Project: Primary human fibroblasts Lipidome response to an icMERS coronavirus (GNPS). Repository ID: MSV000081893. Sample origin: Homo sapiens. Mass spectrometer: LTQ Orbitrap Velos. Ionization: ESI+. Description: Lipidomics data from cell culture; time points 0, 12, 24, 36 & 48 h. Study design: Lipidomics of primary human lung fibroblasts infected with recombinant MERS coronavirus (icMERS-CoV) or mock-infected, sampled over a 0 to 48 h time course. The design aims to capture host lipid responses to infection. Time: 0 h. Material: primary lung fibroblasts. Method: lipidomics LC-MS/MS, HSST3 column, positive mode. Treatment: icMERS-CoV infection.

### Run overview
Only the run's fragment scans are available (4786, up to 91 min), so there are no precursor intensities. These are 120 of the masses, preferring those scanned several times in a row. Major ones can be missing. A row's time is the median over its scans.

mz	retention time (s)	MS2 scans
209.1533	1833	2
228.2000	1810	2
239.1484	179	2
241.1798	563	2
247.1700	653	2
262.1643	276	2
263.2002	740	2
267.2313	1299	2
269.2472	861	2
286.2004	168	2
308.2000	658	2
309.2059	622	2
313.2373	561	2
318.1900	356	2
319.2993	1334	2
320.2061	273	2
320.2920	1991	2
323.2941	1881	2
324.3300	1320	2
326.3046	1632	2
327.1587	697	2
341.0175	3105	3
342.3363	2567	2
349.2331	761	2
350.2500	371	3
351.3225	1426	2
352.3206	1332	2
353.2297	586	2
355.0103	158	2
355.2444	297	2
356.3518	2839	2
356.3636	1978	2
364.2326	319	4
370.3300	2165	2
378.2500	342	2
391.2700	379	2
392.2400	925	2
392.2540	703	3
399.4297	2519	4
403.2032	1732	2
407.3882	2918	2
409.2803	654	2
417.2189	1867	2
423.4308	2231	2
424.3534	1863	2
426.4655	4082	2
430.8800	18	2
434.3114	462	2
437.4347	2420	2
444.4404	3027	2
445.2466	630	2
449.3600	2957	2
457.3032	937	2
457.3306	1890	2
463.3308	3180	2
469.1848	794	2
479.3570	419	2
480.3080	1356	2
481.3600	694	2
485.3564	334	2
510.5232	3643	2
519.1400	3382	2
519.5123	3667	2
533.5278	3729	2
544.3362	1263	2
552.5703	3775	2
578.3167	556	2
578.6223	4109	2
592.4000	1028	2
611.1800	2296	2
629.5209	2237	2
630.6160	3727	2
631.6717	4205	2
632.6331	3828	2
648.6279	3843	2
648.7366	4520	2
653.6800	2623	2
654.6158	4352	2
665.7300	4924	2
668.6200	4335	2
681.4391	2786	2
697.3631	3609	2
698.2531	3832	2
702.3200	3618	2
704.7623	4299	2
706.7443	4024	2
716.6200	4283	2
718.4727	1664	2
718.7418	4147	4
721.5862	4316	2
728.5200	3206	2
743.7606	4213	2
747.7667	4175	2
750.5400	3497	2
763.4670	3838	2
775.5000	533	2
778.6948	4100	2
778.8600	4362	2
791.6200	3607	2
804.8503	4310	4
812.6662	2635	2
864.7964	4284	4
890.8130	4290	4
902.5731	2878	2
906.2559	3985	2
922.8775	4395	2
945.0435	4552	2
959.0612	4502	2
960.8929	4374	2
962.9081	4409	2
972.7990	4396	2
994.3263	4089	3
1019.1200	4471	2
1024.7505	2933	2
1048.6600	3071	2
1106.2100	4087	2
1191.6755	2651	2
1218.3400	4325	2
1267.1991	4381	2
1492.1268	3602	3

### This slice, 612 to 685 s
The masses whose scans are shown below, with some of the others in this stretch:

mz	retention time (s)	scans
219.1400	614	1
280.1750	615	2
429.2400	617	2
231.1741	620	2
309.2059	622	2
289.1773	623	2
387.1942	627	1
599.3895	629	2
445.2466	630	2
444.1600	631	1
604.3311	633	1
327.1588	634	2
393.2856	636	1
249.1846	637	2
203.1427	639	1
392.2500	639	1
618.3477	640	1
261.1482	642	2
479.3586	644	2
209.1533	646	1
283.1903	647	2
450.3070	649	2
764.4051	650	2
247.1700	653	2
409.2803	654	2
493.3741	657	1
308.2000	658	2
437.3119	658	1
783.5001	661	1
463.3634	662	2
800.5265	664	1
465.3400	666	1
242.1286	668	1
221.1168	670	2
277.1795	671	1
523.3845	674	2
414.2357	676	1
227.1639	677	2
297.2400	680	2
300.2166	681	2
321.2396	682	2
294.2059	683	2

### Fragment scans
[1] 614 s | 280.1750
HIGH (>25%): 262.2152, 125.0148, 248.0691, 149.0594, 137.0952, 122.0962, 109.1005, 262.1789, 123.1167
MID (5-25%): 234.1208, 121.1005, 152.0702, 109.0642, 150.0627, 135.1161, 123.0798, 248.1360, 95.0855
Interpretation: Fragments with one fitting formula: 123.1167 C9H15+, 122.0962 C8H12N+, 95.0855 C7H11+.

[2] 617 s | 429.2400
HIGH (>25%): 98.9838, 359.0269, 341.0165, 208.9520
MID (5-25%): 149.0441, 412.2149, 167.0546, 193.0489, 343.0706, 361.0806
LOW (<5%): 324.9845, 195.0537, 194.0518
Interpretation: Likely siloxane background ion.

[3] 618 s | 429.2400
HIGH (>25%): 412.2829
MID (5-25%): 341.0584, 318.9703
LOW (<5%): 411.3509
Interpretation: Likely siloxane background ion. This scan alone may not settle the call.

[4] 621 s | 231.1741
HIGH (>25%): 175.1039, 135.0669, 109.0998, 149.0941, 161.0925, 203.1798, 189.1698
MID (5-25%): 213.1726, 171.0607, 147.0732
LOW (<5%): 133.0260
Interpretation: Composition C16H23O+; not identified further. This scan alone may not settle the call. Some main peaks are unassigned, so the spectrum may be mixed.

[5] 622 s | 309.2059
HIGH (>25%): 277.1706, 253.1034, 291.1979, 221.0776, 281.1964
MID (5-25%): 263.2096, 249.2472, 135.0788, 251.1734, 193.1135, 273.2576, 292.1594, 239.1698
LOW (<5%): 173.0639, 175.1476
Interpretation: Composition C18H29O4+; not identified further. This scan alone may not settle the call. Some main peaks are unassigned, so the spectrum may be mixed.

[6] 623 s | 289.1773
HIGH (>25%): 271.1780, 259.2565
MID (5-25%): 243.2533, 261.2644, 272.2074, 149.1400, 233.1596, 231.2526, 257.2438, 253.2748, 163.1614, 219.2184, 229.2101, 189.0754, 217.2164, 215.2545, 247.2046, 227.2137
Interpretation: Best ion formula, uncertain: C18H25O3+. This scan alone may not settle the call. Some main peaks are unassigned, so the spectrum may be mixed.

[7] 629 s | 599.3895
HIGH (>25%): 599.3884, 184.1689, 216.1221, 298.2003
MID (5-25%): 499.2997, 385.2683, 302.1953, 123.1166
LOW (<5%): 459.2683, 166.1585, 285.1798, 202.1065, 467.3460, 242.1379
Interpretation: Fragments with one fitting formula: 166.1585 C11H20N+, 123.1166 C9H15+.

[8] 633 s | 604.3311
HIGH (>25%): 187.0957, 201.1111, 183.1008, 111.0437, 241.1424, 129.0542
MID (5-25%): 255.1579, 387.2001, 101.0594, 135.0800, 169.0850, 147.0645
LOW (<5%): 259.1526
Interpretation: Best ion formula, uncertain: C29H50NO12+.
Annotated peaks:
101.0594 C5H9O2+
111.0437 C6H7O2+
129.0542 C6H9O3+
135.0800 C9H11O+
147.0645 C6H11O4+
169.0850 C9H13O3+
183.1008 C10H15O3+
187.0957 C9H15O4+
201.1111 C10H17O4+
241.1424 C13H21O4+
255.1579 C14H23O4+
259.1526 C13H23O5+
387.2001 C19H31O8+

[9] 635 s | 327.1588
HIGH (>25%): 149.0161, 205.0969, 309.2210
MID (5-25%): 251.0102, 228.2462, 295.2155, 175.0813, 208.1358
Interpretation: Composition C20H23O4+; not identified further. This scan alone may not settle the call. Some main peaks are unassigned, so the spectrum may be mixed.

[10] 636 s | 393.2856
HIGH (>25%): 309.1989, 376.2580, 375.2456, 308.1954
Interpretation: Best ion formula, uncertain: C21H37N4O3+.

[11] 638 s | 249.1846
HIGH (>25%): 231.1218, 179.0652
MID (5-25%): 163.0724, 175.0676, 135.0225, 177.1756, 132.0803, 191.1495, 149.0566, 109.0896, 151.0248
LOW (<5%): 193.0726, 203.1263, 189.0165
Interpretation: Composition C16H25O2+; not identified further. This scan alone may not settle the call. Some main peaks are unassigned, so the spectrum may be mixed.

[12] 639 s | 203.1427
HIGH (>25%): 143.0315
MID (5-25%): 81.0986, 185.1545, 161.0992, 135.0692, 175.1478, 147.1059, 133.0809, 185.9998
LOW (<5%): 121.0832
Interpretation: Best ion formula, uncertain: C14H19O+. This scan alone may not settle the call. Some main peaks are unassigned, so the spectrum may be mixed.

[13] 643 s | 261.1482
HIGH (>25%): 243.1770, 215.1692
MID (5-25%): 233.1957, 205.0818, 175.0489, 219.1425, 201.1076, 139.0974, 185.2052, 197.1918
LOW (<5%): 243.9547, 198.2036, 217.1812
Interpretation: Composition C16H21O3+; not identified further. This scan alone may not settle the call. Some main peaks are unassigned, so the spectrum may be mixed.

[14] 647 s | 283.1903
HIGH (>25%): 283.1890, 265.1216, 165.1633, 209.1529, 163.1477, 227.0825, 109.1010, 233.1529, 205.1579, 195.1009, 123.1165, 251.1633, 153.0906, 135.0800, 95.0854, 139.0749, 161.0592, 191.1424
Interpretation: C16H27O4+; most likely C16H26O4 as [M+H]+. No structure assigned.
Annotated peaks:
95.0854 C7H11+
109.1010 C8H13+
123.1165 C9H15+
135.0800 C9H11O+
139.0749 C8H11O2+
153.0906 C9H13O2+
163.1477 C12H19+
165.1633 C12H21+
191.1424 C13H19O+ (C3H8O3 lost)
195.1009 C11H15O3+ (C5H12O lost)
205.1579 C14H21O+ (C2H6O3 lost)
209.1529 C13H21O2+ (C3H6O2 lost)
233.1529 C15H21O2+
251.1633 C15H23O3+ (CH4O lost)
283.1890 precursor

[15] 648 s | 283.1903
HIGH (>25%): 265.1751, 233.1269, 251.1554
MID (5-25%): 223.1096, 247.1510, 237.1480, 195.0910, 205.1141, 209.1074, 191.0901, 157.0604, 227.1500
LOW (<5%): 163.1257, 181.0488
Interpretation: Best ion formula, uncertain: C16H27O4+. This scan alone may not settle the call. Some main peaks are unassigned, so the spectrum may be mixed.

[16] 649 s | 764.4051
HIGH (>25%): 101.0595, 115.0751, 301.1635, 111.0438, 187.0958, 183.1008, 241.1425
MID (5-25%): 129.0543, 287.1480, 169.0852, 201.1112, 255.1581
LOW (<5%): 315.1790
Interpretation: Best ion formula, uncertain: C36H62NO16+.
Annotated peaks:
101.0595 C5H9O2+
111.0438 C6H7O2+
115.0751 C6H11O2+
129.0543 C6H9O3+
169.0852 C9H13O3+
183.1008 C10H15O3+
187.0958 C9H15O4+
201.1112 C10H17O4+
241.1425 C13H21O4+
255.1581 C14H23O4+
287.1480 C14H23O6+
301.1635 C15H25O6+
315.1790 C16H27O6+

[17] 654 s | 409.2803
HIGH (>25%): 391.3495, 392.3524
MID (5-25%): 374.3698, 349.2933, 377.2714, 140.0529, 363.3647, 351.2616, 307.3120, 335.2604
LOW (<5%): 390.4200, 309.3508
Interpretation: Best ion formula, uncertain: C21H37N4O4+. This ion alone may not settle the call. Some main peaks are unassigned, so the spectrum may be mixed.

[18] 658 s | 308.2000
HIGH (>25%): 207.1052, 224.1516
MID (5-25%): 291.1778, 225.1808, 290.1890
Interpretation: Best ion formula, uncertain: C21H26NO+.
Chance of each structure for C21H25NO [M+H]+:
12% (3-hexan-3-yl-5-phenyl-1H-indol-7-yl)methanol, CCCC(CC)c1c[nH]c2c(CO)cc(-c3ccccc3)cc12
4% OC(c1ccc2ccccc2n1)C12CC(C3CCCCC3)(C1)C2
84% none of these
Annotated peaks:
290.1890 C21H24N+ (H2O lost)

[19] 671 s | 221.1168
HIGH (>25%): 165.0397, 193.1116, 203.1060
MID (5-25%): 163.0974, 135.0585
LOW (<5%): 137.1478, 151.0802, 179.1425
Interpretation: Best ion formula, uncertain: C13H17O3+. This scan alone may not settle the call. Some main peaks are unassigned, so the spectrum may be mixed.

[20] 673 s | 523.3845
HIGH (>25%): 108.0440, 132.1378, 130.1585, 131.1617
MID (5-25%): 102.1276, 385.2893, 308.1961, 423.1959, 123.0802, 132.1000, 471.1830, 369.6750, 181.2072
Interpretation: Fragments with one fitting formula: 132.1378 C7H18NO+, 130.1585 C8H20N+, 102.1276 C6H16N+.

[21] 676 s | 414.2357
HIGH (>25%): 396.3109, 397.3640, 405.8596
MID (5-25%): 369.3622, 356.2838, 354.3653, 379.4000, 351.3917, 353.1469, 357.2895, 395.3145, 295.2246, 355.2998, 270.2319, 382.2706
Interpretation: Best ion formula, uncertain: C21H33N3NaO4+. This ion alone may not settle the call.

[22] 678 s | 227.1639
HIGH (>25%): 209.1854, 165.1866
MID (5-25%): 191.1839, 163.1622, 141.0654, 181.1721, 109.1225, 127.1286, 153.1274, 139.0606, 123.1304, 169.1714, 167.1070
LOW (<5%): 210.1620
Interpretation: Composition C13H23O3+; not identified further. This scan alone may not settle the call. Some main peaks are unassigned, so the spectrum may be mixed.

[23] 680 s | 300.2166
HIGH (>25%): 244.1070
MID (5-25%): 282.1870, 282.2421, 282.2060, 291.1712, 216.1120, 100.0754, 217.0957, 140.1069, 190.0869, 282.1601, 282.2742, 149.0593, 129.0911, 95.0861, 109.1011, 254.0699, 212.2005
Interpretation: Best ion formula, uncertain: C16H30NO4+. This ion alone may not settle the call.

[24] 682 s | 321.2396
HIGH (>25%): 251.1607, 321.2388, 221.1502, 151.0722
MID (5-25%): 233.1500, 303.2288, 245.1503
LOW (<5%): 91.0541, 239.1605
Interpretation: Best ion formula, uncertain: C18H34NaO3+. This spectrum alone may not be enough to confirm it.
Annotated peaks:
91.0541 C7H7+
151.0722 C7H12NaO2+
221.1502 C12H22NaO2+
233.1500 C13H22NaO2+ (C5H12O lost)
239.1605 C12H24NaO3+ (C6H10 lost)
251.1607 C13H24NaO3+ (C5H10 lost)
303.2288 C18H32NaO2+ (H2O lost)
321.2388 precursor

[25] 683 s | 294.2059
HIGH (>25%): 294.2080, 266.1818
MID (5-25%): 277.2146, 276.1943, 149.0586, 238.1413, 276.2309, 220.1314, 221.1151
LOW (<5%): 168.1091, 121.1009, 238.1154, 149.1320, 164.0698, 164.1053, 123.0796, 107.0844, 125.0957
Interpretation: C17H28NO3+; most likely C17H27NO3 as [M+H]+. No structure assigned.

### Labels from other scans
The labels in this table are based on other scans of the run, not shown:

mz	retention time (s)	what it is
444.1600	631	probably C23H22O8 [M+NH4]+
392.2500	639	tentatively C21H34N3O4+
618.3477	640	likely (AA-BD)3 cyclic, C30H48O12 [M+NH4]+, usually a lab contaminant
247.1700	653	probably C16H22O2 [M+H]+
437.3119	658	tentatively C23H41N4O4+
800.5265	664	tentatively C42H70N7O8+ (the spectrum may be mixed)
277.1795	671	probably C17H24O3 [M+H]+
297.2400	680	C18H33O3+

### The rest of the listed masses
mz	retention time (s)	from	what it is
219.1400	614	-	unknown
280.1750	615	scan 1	unknown
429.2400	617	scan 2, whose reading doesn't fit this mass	unknown
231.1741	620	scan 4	probably C16H23O+ (the spectrum may be mixed)
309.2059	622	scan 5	probably C18H29O4+ (the spectrum may be mixed)
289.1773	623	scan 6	tentatively C18H25O3+ (the spectrum may be mixed)
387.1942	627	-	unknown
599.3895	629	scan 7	unknown
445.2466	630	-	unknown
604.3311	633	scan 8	tentatively C29H50NO12+
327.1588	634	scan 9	probably C20H23O4+ (the spectrum may be mixed)
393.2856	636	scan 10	tentatively C21H37N4O3+
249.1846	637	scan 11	probably C16H25O2+ (the spectrum may be mixed)
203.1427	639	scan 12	tentatively C14H19O+ (the spectrum may be mixed)
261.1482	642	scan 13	probably C16H21O3+ (the spectrum may be mixed)
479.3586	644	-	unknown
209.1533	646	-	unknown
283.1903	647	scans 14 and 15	probably C16H26O4 [M+H]+
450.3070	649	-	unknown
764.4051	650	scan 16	tentatively C36H62NO16+
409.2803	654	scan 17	tentatively C21H37N4O4+ (the spectrum may be mixed)
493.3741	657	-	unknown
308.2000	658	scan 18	tentatively C21H26NO+
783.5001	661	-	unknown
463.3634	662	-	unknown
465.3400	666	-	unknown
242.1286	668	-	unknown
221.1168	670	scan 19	tentatively C13H17O3+ (the spectrum may be mixed)
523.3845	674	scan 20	unknown
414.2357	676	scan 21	tentatively C21H33N3NaO4+
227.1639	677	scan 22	probably C13H23O3+ (the spectrum may be mixed)
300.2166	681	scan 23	tentatively C16H30NO4+
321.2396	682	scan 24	tentatively C18H34NaO3+
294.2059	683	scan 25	probably C17H27NO3 [M+H]+